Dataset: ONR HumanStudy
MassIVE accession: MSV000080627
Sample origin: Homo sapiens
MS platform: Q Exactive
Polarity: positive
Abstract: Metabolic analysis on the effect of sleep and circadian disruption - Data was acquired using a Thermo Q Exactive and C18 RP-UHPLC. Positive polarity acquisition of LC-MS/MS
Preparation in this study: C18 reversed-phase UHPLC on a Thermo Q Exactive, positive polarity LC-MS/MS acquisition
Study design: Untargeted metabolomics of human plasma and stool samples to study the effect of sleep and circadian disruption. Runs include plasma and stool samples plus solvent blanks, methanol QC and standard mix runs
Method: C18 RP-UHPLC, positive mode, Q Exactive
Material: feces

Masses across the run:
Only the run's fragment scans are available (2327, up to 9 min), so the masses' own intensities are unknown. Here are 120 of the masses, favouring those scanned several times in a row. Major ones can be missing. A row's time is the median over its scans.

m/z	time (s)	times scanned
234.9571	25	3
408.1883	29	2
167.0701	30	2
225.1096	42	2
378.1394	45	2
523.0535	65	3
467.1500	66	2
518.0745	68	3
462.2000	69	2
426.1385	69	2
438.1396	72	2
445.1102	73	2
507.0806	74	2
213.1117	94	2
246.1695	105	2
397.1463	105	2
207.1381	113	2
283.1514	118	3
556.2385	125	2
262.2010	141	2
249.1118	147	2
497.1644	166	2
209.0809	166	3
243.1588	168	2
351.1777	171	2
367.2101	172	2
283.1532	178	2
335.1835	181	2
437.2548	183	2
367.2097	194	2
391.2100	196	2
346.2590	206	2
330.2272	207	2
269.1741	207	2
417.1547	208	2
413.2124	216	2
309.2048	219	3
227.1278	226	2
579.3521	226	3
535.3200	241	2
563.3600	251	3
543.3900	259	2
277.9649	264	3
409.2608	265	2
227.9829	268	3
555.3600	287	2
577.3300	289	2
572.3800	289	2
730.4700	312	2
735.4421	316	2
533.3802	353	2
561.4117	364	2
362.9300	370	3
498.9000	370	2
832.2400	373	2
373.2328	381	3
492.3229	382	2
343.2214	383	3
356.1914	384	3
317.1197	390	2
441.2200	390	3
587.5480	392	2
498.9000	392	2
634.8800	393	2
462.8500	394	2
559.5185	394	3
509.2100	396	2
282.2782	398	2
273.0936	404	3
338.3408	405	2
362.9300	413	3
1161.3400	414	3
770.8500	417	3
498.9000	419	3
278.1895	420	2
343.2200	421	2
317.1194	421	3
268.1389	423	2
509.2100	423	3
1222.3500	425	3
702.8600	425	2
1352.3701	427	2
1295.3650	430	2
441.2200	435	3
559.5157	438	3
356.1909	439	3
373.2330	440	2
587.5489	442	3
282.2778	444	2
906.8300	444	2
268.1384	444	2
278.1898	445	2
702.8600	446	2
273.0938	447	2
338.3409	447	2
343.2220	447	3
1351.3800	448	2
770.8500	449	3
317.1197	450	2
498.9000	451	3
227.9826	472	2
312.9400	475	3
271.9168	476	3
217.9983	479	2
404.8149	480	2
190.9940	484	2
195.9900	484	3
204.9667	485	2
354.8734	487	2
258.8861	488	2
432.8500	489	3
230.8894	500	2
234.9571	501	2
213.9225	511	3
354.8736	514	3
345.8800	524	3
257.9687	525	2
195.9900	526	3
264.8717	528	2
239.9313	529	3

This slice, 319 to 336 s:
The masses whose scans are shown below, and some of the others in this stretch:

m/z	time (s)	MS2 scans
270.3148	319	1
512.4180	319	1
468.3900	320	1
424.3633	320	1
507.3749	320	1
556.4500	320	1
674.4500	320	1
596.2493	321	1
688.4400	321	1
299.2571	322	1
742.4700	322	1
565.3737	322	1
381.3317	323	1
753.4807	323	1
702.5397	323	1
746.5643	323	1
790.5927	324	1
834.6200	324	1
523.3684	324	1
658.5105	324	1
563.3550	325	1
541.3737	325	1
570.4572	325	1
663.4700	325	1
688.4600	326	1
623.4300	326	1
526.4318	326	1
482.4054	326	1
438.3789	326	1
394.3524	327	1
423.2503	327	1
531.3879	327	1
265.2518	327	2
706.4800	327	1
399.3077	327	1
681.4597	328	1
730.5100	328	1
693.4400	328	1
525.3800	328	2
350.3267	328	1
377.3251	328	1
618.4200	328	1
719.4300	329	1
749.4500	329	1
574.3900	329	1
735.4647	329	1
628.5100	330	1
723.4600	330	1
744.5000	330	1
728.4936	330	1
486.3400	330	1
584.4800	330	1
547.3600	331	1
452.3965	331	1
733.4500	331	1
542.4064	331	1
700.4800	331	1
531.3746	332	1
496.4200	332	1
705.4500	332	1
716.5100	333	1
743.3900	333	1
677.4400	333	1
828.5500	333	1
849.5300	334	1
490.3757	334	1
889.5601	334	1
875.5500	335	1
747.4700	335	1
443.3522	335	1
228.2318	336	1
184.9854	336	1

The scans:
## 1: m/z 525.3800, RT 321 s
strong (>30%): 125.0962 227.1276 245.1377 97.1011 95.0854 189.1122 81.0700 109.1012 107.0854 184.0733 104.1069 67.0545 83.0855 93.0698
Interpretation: By mass alone: 109.1012 C8H13+, 107.0854 C8H11+, 104.1069 C5H14NO+, 97.1011 C7H13+, 83.0855 C6H11+, 81.0700 C6H9+, 67.0545 C5H7+. Possible markers: 104.1069 (choline). No formula scored well. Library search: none.

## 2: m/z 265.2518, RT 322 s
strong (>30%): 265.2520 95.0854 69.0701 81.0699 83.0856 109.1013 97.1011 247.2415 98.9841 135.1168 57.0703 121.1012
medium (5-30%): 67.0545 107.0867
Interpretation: Ion formula C18H33O+; adduct and structure open. Estimated probability 1.00.
Peaks: 265.2520 C18H33O+ (precursor); 247.2415 C18H31+ loss of H2O; 135.1168 C10H15+; 121.1012 C9H13+; 109.1013 C8H13+; 107.0867 C8H11+; 97.1011 C7H13+; 95.0854 C7H11+; 83.0856 C6H11+; 81.0699 C6H9+; 69.0701 C5H9+; 67.0545 C5H7+; 57.0703 C4H9+

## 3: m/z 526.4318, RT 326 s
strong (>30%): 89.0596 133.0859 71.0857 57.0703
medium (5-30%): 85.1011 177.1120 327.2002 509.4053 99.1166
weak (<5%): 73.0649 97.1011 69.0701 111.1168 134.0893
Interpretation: Tentatively CCCCCCCCCCCCCOCCOCCOCCOCCOCCOCCOCCO or a related isomer (C27H56O8, [M+NH4]+). Estimated probability 0.68. Class: Organooxygen compounds.
Peaks: 509.4053 C27H57O8+ loss of NH3; 327.2002 C14H31O8+; 111.1168 C8H15+; 99.1166 C7H15+; 97.1011 C7H13+; 85.1011 C6H13+; 73.0649 C4H9O+; 71.0857 C5H11+; 69.0701 C5H9+; 57.0703 C4H9+

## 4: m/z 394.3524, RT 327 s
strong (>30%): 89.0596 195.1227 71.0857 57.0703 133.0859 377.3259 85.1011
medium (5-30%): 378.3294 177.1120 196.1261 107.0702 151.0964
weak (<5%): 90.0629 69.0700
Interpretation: C21H48NO5+; most likely C21H44O5 as [M+NH4]+. No structure assigned. Estimated probability 0.99. Class: Organooxygen compounds.
Peaks: 377.3259 C21H45O5+ loss of NH3; 195.1227 C8H19O5+; 151.0964 C6H15O4+; 107.0702 C4H11O3+; 85.1011 C6H13+; 71.0857 C5H11+; 69.0700 C5H9+; 57.0703 C4H9+

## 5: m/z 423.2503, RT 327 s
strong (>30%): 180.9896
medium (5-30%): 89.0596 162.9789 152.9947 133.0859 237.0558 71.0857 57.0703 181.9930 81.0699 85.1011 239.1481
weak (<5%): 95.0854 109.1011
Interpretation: Tentatively dibutyl 2-dibutoxyphosphorylbutanedioate, CCCCOC(=O)CC(C(=O)OCCCC)P(=O)(OCCCC)OCCCC (C20H39O7P, [M+H]+). Estimated probability 0.51.
Candidates for C20H39O7P [M+H]+, with the chance of each: 0.51 dibutyl 2-dibutoxyphosphorylbutanedioate, CCCCOC(=O)CC(C(=O)OCCCC)P(=O)(OCCCC)OCCCC; 0.49 something else
Peaks: 180.9896 C4H6O6P+; 162.9789 C4H4O5P+; 152.9947 C3H6O5P+; 133.0859 C6H13O3+; 109.1011 C8H13+; 95.0854 C7H11+; 89.0596 C4H9O2+; 85.1011 C6H13+; 81.0699 C6H9+; 71.0857 C5H11+; 57.0703 C4H9+

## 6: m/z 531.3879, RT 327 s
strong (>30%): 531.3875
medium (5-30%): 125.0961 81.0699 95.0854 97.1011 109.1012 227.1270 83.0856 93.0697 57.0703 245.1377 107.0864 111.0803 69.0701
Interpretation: Comes out with scan 3, and together they fit one molecule, C27H56O8, as [M+NH4]+ there and [M+Na]+ here. So this ion is probably C27H56NaO8+.
Peaks: 531.3875 C27H56NaO8+ (precursor); 111.0803 C7H11O+; 109.1012 C8H13+; 107.0864 C8H11+; 97.1011 C7H13+; 95.0854 C7H11+; 93.0697 C7H9+; 83.0856 C6H11+; 81.0699 C6H9+; 69.0701 C5H9+; 57.0703 C4H9+

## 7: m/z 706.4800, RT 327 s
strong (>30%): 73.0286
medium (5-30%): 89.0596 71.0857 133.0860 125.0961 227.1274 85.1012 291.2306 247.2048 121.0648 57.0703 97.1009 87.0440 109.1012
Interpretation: C36H68NO12+; most likely C36H64O12 as [M+NH4]+. No structure assigned. This scan alone may not settle the call. Estimated probability 0.80.
Candidates for C36H64O12 [M+NH4]+, with the chance of each: 0.11 CCCCCCCCCc1ccc(OCCOCCOCCOCCOCCOCCOCCOCCOCCOCCOC=O)cc1 (in silico); 0.06 CCCCCCCCCc1ccc(OCCOCCOCCOCCOCCOCCOCCOCCOCCOCC(=O)OC)cc1; 0.05 CCCCCCCCCc1ccc(OCCOCCOCCOCCOCCOCCOCCOCCOCCOCCC(=O)O)cc1; 0.78 something else
Peaks: 291.2306 C19H31O2+; 247.2048 C17H27O+; 227.1274 C12H19O4+; 133.0860 C6H13O3+; 121.0648 C8H9O+; 109.1012 C8H13+; 97.1009 C7H13+; 89.0596 C4H9O2+; 87.0440 C4H7O2+; 85.1012 C6H13+; 73.0286 C3H5O2+; 71.0857 C5H11+; 57.0703 C4H9+

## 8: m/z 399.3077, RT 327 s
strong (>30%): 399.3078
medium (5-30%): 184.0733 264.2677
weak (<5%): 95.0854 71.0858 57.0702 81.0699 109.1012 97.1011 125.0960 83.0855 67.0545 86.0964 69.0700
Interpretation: Elutes with scan 4, and the two masses fit one molecule, C21H44O5, as [M+NH4]+ there and [M+Na]+ here. From this scan alone: By mass alone: 109.1012 C8H13+, 97.1011 C7H13+, 86.0964 C5H12N+, 83.0855 C6H11+, 81.0699 C6H9+, 71.0858 C5H11+, 69.0700 C5H9+, 67.0545 C5H7+, 57.0702 C4H9+. No formula scored well. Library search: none.

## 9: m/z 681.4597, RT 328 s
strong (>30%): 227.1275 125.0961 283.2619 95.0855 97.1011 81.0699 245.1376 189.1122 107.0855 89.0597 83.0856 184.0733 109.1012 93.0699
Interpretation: By mass alone: 109.1012 C8H13+, 107.0855 C8H11+, 97.1011 C7H13+, 95.0855 C7H11+, 93.0699 C7H9+, 89.0597 C4H9O2+, 83.0856 C6H11+, 81.0699 C6H9+. Possible markers: 89.0597 (polyethylene glycol unit). Ranked ion formulas (unconfirmed): C38H65O10+, score 0.08. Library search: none.

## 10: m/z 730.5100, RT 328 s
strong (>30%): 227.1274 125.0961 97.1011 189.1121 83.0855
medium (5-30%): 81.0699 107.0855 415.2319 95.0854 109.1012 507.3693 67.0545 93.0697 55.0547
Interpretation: Best ion formula, uncertain: C39H72NO11+.
Peaks: 507.3693 C30H51O6+; 415.2319 C21H35O8+; 227.1274 C12H19O4+; 189.1121 C9H17O4+; 109.1012 C8H13+; 107.0855 C8H11+; 97.1011 C7H13+; 95.0854 C7H11+; 93.0697 C7H9+; 83.0855 C6H11+; 81.0699 C6H9+; 67.0545 C5H7+; 55.0547 C4H7+

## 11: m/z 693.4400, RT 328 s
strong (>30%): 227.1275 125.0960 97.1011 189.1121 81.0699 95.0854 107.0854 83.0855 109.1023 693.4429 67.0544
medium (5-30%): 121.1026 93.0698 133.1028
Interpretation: By mass alone: 121.1026 C9H13+, 109.1023 C8H13+, 97.1011 C7H13+, 93.0698 C7H9+, 83.0855 C6H11+, 81.0699 C6H9+, 67.0544 C5H7+. No formula scored well. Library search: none.

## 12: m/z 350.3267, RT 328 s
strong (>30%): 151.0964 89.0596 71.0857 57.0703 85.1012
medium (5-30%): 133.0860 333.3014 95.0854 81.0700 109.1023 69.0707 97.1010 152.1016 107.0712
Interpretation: Tentatively 2-[2-(2-tridecoxyethoxy)ethoxy]ethanol, CCCCCCCCCCCCCOCCOCCOCCO or a related isomer (C19H40O4, [M+NH4]+). Estimated probability 0.57. Class: Organooxygen compounds.
Peaks: 333.3014 C19H41O4+ loss of NH3; 151.0964 C6H15O4+; 109.1023 C8H13+; 107.0712 C4H11O3+; 97.1010 C7H13+; 95.0854 C7H11+; 85.1012 C6H13+; 81.0700 C6H9+; 71.0857 C5H11+; 69.0707 C5H9+; 57.0703 C4H9+

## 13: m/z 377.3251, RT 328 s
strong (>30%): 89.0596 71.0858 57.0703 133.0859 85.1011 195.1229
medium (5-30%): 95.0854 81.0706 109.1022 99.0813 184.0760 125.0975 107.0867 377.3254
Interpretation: Elutes with scan 4, and together they fit one molecule, C21H44O5, as [M+NH4]+ there and [M+H]+ here. The ion is then C21H45O5+.
Candidates for C21H44O5 [M+H]+, with the chance of each: 0.32 2-[2-[2-(2-tridecoxyethoxy)ethoxy]ethoxy]ethanol, CCCCCCCCCCCCCOCCOCCOCCOCCO; 0.68 something else
Peaks: 377.3254 C21H45O5+ (precursor); 195.1229 C8H19O5+; 109.1022 C8H13+; 107.0867 C8H11+; 99.0813 C6H11O+; 95.0854 C7H11+; 85.1011 C6H13+; 81.0706 C6H9+; 71.0858 C5H11+; 57.0703 C4H9+

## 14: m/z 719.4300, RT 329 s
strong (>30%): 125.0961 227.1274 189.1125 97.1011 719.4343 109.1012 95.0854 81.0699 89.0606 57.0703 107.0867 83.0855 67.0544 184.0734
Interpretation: By mass alone: 109.1012 C8H13+, 107.0867 C8H11+, 97.1011 C7H13+, 89.0606 C4H9O2+, 83.0855 C6H11+, 81.0699 C6H9+, 67.0544 C5H7+, 57.0703 C4H9+. Possible markers: 89.0606 (polyethylene glycol unit). No formula scored well. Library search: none.

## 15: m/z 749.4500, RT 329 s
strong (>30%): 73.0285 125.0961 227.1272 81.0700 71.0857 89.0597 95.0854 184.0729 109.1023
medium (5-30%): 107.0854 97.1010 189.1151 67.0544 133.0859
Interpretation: By mass alone: 109.1023 C8H13+, 97.1010 C7H13+, 89.0597 C4H9O2+, 81.0700 C6H9+, 73.0285 C3H5O2+, 71.0857 C5H11+, 67.0544 C5H7+. Possible markers: 89.0597 (polyethylene glycol unit). No formula scored well. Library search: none.

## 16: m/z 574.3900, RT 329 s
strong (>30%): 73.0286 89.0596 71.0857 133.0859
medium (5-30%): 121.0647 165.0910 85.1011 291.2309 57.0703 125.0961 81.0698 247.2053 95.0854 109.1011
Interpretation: Tentatively CCCCCCCCCc1ccc(OCCOCCOCCOCCOCCOCCOCCC(=O)O)cc1 or a related isomer (C30H52O9, [M+NH4]+). Estimated probability 0.52.
Candidates for C30H52O9 [M+NH4]+, with the chance of each: 0.21 CCCCCCCCCc1ccc(OCCOCCOCCOCCOCCOCCOCCC(=O)O)cc1; 0.05 CCCCCCCCCc1ccc(OCCOCCOCCOCCOCCOCCOCCOC=O)cc1 (in silico); 0.74 something else
Peaks: 291.2309 C19H31O2+; 247.2053 C17H27O+; 165.0910 C10H13O2+; 133.0859 C6H13O3+; 121.0647 C8H9O+; 109.1011 C8H13+; 95.0854 C7H11+; 89.0596 C4H9O2+; 85.1011 C6H13+; 81.0698 C6H9+; 73.0286 C3H5O2+; 71.0857 C5H11+; 57.0703 C4H9+

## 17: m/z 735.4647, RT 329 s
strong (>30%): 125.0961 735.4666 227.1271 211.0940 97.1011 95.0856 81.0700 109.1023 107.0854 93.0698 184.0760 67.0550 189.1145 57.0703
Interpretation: By mass alone: 109.1023 C8H13+, 107.0854 C8H11+, 97.1011 C7H13+, 95.0856 C7H11+, 93.0698 C7H9+, 81.0700 C6H9+, 67.0550 C5H7+, 57.0703 C4H9+. No formula scored well. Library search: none.

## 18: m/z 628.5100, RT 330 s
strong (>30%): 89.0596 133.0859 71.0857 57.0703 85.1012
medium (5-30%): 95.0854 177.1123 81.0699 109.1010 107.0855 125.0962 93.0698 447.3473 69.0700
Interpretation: By mass alone: 107.0855 C8H11+, 89.0596 C4H9O2+, 85.1012 C6H13+, 81.0699 C6H9+, 71.0857 C5H11+, 69.0700 C5H9+, 57.0703 C4H9+. Possible markers: 89.0596 (polyethylene glycol unit). No formula scored well. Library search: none.

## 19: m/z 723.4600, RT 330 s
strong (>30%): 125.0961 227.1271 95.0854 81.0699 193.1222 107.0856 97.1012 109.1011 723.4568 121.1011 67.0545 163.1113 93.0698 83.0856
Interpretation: By mass alone: 121.1011 C9H13+, 107.0856 C8H11+, 97.1012 C7H13+, 83.0856 C6H11+, 81.0699 C6H9+, 67.0545 C5H7+. No formula scored well. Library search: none.

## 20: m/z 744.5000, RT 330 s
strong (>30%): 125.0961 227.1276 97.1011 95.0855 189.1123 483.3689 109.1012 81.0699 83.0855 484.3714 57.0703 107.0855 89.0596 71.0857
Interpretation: By mass alone: 109.1012 C8H13+, 107.0855 C8H11+, 97.1011 C7H13+, 95.0855 C7H11+, 89.0596 C4H9O2+, 83.0855 C6H11+, 81.0699 C6H9+, 71.0857 C5H11+, 57.0703 C4H9+. Possible markers: 89.0596 (polyethylene glycol unit). No formula scored well. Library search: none.

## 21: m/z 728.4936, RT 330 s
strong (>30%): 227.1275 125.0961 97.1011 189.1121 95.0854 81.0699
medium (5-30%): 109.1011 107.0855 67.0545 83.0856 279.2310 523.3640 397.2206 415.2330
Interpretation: Best ion formula, uncertain: C39H70NO11+.
Peaks: 523.3640 C30H51O7+; 415.2330 C21H35O8+; 397.2206 C21H33O7+; 279.2310 C18H31O2+; 227.1275 C12H19O4+; 189.1121 C9H17O4+; 109.1011 C8H13+; 107.0855 C8H11+; 97.1011 C7H13+; 95.0854 C7H11+; 83.0856 C6H11+; 81.0699 C6H9+; 67.0545 C5H7+

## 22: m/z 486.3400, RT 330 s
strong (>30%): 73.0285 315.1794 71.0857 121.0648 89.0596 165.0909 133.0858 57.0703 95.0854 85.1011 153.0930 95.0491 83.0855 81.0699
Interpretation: Best ion formula, uncertain: C26H48NO7+. This scan alone may not settle the call. Estimated probability 0.79.
Peaks: 315.1794 C16H27O6+; 165.0909 C10H13O2+; 121.0648 C8H9O+; 95.0854 C7H11+; 95.0491 C6H7O+; 85.1011 C6H13+; 83.0855 C6H11+; 81.0699 C6H9+; 73.0285 C3H5O2+; 71.0857 C5H11+; 57.0703 C4H9+

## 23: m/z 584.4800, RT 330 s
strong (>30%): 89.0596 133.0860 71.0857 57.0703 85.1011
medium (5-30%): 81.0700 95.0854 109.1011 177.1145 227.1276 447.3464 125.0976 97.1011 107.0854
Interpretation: By mass alone: 109.1011 C8H13+, 97.1011 C7H13+, 89.0596 C4H9O2+, 85.1011 C6H13+, 81.0700 C6H9+, 71.0857 C5H11+, 57.0703 C4H9+. Possible markers: 89.0596 (polyethylene glycol unit). No formula scored well. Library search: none.

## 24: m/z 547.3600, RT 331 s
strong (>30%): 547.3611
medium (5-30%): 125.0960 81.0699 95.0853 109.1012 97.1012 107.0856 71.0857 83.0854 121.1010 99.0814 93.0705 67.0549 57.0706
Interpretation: Appears at about the same time as scan 3, and together they fit one molecule, C27H56O8, as [M+NH4]+ there and [M+K]+ here. Tentatively CCCCCCCCCCCCCOCCOCCOCCOCCOCCOCCOCCO or a related isomer (C27H56O8, [M+K]+). This ion alone may not settle the call. Estimated probability 0.55.
Peaks: 547.3611 C27H56KO8+ (precursor); 121.1010 C9H13+; 109.1012 C8H13+; 107.0856 C8H11+; 99.0814 C6H11O+; 97.1012 C7H13+; 95.0853 C7H11+; 93.0705 C7H9+; 83.0854 C6H11+; 81.0699 C6H9+; 71.0857 C5H11+; 67.0549 C5H7+; 57.0706 C4H9+

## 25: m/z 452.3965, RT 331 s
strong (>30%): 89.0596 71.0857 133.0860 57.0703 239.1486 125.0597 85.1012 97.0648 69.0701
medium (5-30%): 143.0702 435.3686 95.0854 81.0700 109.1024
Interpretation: Tentatively CCCCCCCCCCCCCCOCCOCCOCCOCCOCCO or a related isomer (C24H50O6, [M+NH4]+). Estimated probability 0.51.
Candidates for C24H50O6 [M+NH4]+, with the chance of each: 0.38 CCCCCCCCCCCCCCOCCOCCOCCOCCOCCO; 0.62 something else
Peaks: 435.3686 C24H51O6+ loss of NH3; 239.1486 C10H23O6+; 143.0702 C7H11O3+; 125.0597 C7H9O2+; 109.1024 C8H13+; 97.0648 C6H9O+; 95.0854 C7H11+; 85.1012 C6H13+; 81.0700 C6H9+; 71.0857 C5H11+; 69.0701 C5H9+; 57.0703 C4H9+

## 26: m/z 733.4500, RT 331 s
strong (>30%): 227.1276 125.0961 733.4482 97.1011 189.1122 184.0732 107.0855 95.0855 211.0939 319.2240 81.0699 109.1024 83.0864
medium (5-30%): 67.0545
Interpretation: By mass alone: 109.1024 C8H13+, 107.0855 C8H11+, 97.1011 C7H13+, 95.0855 C7H11+, 83.0864 C6H11+, 81.0699 C6H9+, 67.0545 C5H7+. No formula scored well. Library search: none.

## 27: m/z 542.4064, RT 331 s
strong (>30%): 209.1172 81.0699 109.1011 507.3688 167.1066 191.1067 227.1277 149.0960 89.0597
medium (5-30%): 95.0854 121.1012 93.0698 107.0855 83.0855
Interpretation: Neutral losses: H2O + NH3 to 507.3688. By mass alone: 121.1012 C9H13+, 109.1011 C8H13+, 107.0855 C8H11+, 89.0597 C4H9O2+, 83.0855 C6H11+, 81.0699 C6H9+. Possible markers: 89.0597 (polyethylene glycol unit). Ranked ion formulas (unconfirmed): C30H56NO7+, score 0.36. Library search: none.

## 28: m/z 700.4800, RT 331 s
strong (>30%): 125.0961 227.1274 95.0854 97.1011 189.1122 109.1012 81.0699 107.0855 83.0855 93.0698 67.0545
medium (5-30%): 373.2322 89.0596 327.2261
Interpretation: By mass alone: 109.1012 C8H13+, 107.0855 C8H11+, 97.1011 C7H13+, 93.0698 C7H9+, 89.0596 C4H9O2+, 83.0855 C6H11+, 81.0699 C6H9+, 67.0545 C5H7+. Possible markers: 89.0596 (polyethylene glycol unit). No formula scored well. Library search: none.

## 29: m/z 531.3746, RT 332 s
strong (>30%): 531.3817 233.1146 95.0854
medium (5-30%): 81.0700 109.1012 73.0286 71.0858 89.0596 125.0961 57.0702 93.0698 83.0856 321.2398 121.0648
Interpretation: By mass alone: 109.1012 C8H13+, 93.0698 C7H9+, 89.0596 C4H9O2+, 83.0856 C6H11+, 81.0700 C6H9+, 73.0286 C3H5O2+, 71.0858 C5H11+, 57.0702 C4H9+. Possible markers: 89.0596 (polyethylene glycol unit). No formula scored well. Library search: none.

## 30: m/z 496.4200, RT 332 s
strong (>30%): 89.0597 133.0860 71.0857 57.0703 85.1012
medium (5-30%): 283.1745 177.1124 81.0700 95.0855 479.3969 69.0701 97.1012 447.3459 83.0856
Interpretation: Tentatively 3,6,9,12,15,18-Hexaoxadotriacontan-1-ol, CCCCCCCCCCCCCCOCCOCCOCCOCCOCCOCCO or a related isomer (C26H54O7, [M+NH4]+). Estimated probability 0.64.
Peaks: 479.3969 C26H55O7+ loss of NH3; 283.1745 C12H27O7+; 97.1012 C7H13+; 95.0855 C7H11+; 85.1012 C6H13+; 83.0856 C6H11+; 81.0700 C6H9+; 71.0857 C5H11+; 69.0701 C5H9+; 57.0703 C4H9+

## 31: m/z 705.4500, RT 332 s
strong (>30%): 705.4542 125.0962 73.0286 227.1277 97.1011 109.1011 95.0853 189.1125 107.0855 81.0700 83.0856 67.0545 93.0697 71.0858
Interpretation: By mass alone: 109.1011 C8H13+, 107.0855 C8H11+, 97.1011 C7H13+, 83.0856 C6H11+, 81.0700 C6H9+, 73.0286 C3H5O2+, 71.0858 C5H11+, 67.0545 C5H7+. No formula scored well. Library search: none.

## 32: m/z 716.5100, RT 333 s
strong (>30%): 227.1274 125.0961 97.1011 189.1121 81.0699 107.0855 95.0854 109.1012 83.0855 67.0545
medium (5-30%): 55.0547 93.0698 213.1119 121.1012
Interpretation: By mass alone: 121.1012 C9H13+, 109.1012 C8H13+, 107.0855 C8H11+, 97.1011 C7H13+, 93.0698 C7H9+, 83.0855 C6H11+, 81.0699 C6H9+, 67.0545 C5H7+, 55.0547 C4H7+. No formula scored well. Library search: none.

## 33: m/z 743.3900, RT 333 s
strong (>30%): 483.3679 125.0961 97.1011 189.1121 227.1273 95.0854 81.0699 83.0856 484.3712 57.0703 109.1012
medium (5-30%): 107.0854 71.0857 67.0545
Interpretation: Tentatively the lipid PI 25:1;O2 (C34H63O15P, [M+H]+). Estimated probability 0.65.
Peaks: 483.3679 C28H51O6+; 227.1273 C12H19O4+; 189.1121 C9H17O4+; 109.1012 C8H13+; 107.0854 C8H11+; 97.1011 C7H13+; 95.0854 C7H11+; 83.0856 C6H11+; 81.0699 C6H9+; 71.0857 C5H11+; 67.0545 C5H7+; 57.0703 C4H9+

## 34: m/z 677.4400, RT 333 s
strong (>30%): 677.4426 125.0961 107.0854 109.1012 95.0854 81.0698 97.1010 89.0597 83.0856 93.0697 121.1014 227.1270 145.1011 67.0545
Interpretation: Best ion formula, uncertain: C33H66NaO12+. This ion alone may not settle the call. Estimated probability 0.54.
Peaks: 677.4426 C33H66NaO12+ (precursor); 145.1011 C11H13+; 121.1014 C9H13+; 109.1012 C8H13+; 107.0854 C8H11+; 97.1010 C7H13+; 95.0854 C7H11+; 93.0697 C7H9+; 89.0597 C4H9O2+; 83.0856 C6H11+; 81.0698 C6H9+; 67.0545 C5H7+

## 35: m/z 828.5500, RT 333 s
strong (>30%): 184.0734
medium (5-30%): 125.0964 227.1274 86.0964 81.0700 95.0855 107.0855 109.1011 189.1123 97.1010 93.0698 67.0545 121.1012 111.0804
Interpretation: phosphatidylcholine; PC 40:9; C48H78NO8P; [M+H]+.
Peaks: 227.1274 C12H19O4+; 189.1123 C9H17O4+; 184.0734 C5H15NO4P+; 121.1012 C9H13+; 111.0804 C7H11O+; 109.1011 C8H13+; 107.0855 C8H11+; 97.1010 C7H13+; 95.0855 C7H11+; 93.0698 C7H9+; 86.0964 C5H12N+; 81.0700 C6H9+; 67.0545 C5H7+

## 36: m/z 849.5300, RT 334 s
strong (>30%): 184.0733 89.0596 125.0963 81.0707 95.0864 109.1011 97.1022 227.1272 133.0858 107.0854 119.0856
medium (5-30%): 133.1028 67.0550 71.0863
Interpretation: By mass alone: 119.0856 C9H11+, 109.1011 C8H13+, 97.1022 C7H13+, 95.0864 C7H11+, 89.0596 C4H9O2+, 81.0707 C6H9+, 71.0863 C5H11+, 67.0550 C5H7+. Possible markers: 89.0596 (polyethylene glycol unit). No formula scored well. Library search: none.

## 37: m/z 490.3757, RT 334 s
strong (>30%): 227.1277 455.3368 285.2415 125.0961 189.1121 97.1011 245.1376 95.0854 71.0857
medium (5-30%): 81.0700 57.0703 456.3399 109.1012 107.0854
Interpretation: Best ion formula, uncertain: C26H52NO7+.
Peaks: 455.3368 C26H47O6+ loss of H2O + NH3; 285.2415 C17H33O3+; 245.1376 C12H21O5+; 227.1277 C12H19O4+; 189.1121 C9H17O4+; 109.1012 C8H13+; 107.0854 C8H11+; 97.1011 C7H13+; 95.0854 C7H11+; 81.0700 C6H9+; 71.0857 C5H11+; 57.0703 C4H9+

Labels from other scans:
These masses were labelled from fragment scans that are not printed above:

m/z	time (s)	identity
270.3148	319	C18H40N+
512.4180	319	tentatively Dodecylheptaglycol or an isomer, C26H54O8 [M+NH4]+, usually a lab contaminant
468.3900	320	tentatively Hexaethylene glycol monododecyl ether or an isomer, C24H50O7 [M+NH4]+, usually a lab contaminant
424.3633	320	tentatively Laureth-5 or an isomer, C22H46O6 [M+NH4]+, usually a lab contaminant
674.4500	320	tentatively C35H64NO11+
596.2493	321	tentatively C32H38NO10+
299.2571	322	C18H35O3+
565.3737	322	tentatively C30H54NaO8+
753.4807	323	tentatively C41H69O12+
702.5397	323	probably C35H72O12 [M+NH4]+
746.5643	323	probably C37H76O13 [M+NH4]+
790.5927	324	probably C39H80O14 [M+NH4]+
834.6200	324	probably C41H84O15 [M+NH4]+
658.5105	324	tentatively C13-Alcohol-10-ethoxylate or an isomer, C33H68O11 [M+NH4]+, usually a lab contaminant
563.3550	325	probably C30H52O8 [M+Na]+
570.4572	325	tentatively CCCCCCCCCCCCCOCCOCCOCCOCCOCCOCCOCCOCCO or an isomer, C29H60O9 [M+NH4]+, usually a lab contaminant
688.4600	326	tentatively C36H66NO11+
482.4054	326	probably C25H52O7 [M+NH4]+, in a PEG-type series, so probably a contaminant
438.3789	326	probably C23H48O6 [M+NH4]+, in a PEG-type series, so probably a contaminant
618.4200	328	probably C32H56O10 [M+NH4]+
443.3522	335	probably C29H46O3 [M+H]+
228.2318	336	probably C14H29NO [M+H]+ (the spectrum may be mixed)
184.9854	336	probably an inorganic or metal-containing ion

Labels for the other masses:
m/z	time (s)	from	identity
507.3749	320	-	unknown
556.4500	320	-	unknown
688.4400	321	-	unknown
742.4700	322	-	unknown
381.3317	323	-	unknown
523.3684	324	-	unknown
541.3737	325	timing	probably [M+H]+ of the molecule that gives 563.3550 (C30H52O8)
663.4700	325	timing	probably [M+Na]+ of the molecule that gives 658.5105 (tentatively C13-Alcohol-10-ethoxylate or an isomer), usually a lab contaminant
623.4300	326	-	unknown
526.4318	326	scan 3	tentatively CCCCCCCCCCCCCOCCOCCOCCOCCOCCOCCOCCO or an isomer, C27H56O8 [M+NH4]+, usually a lab contaminant
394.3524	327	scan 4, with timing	probably [M+NH4]+ of the molecule that gives 377.3251 (C21H44O5)
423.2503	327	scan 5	tentatively dibutyl 2-dibutoxyphosphorylbutanedioate, C20H39O7P [M+H]+, usually a lab contaminant
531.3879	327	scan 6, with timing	probably [M+Na]+ of the molecule that gives 526.4318 (tentatively CCCCCCCCCCCCCOCCOCCOCCOCCOCCOCCOCCO or an isomer), usually a lab contaminant
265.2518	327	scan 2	C18H33O+
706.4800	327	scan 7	probably C36H64O12 [M+NH4]+
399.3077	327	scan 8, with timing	probably [M+Na]+ of the molecule that gives 377.3251 (C21H44O5)
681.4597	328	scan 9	unknown
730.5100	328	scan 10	tentatively C39H72NO11+
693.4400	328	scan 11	unknown
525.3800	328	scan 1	unknown
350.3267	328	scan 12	tentatively 2-[2-(2-tridecoxyethoxy)ethoxy]ethanol or an isomer, C19H40O4 [M+NH4]+, usually a lab contaminant
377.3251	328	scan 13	probably C21H44O5 [M+H]+
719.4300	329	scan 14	unknown
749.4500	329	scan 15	unknown
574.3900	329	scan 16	tentatively CCCCCCCCCc1ccc(OCCOCCOCCOCCOCCOCCOCCC(=O)O)cc1 or an isomer, C30H52O9 [M+NH4]+, usually a lab contaminant
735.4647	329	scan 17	unknown
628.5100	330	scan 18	unknown
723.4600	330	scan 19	unknown
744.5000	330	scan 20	unknown
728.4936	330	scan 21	tentatively C39H70NO11+
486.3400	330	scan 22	tentatively C26H48NO7+
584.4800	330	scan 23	unknown
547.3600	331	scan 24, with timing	probably [M+K]+ of the molecule that gives 526.4318 (tentatively CCCCCCCCCCCCCOCCOCCOCCOCCOCCOCCOCCO or an isomer), usually a lab contaminant
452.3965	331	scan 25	tentatively CCCCCCCCCCCCCCOCCOCCOCCOCCOCCO or an isomer, C24H50O6 [M+NH4]+, usually a lab contaminant
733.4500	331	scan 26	unknown
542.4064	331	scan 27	unknown
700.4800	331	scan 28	unknown
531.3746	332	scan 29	unknown
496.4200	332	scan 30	tentatively 3,6,9,12,15,18-Hexaoxadotriacontan-1-ol or an isomer, C26H54O7 [M+NH4]+, usually a lab contaminant
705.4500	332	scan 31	unknown
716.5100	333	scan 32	unknown
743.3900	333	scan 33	tentatively PI 25:1;O2, C34H63O15P [M+H]+
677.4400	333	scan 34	tentatively C33H66NaO12+
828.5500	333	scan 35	PC 40:9, C48H78NO8P [M+H]+
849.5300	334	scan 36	unknown
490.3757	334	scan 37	tentatively C26H52NO7+
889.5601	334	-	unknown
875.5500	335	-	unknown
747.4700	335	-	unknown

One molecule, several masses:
- At 324 s, 2 masses probably come from one molecule, tentatively C13-Alcohol-10-ethoxylate or an isomer (C33H68O11), usually a lab contaminant: 658.5105 [M+NH4]+ and 663.4700 [M+Na]+.
- At 325 s, 2 masses probably come from one molecule, C30H52O8: 563.3550 [M+Na]+ and 541.3737 [M+H]+.
- At 326 s, 3 masses probably come from one molecule, tentatively CCCCCCCCCCCCCOCCOCCOCCOCCOCCOCCOCCO or an isomer (C27H56O8), usually a lab contaminant: 526.4318 [M+NH4]+, 531.3879 [M+Na]+ and 547.3600 [M+K]+.
- At 328 s, 3 masses probably come from one molecule, C21H44O5: 377.3251 [M+H]+, 399.3077 [M+Na]+ and 394.3524 [M+NH4]+.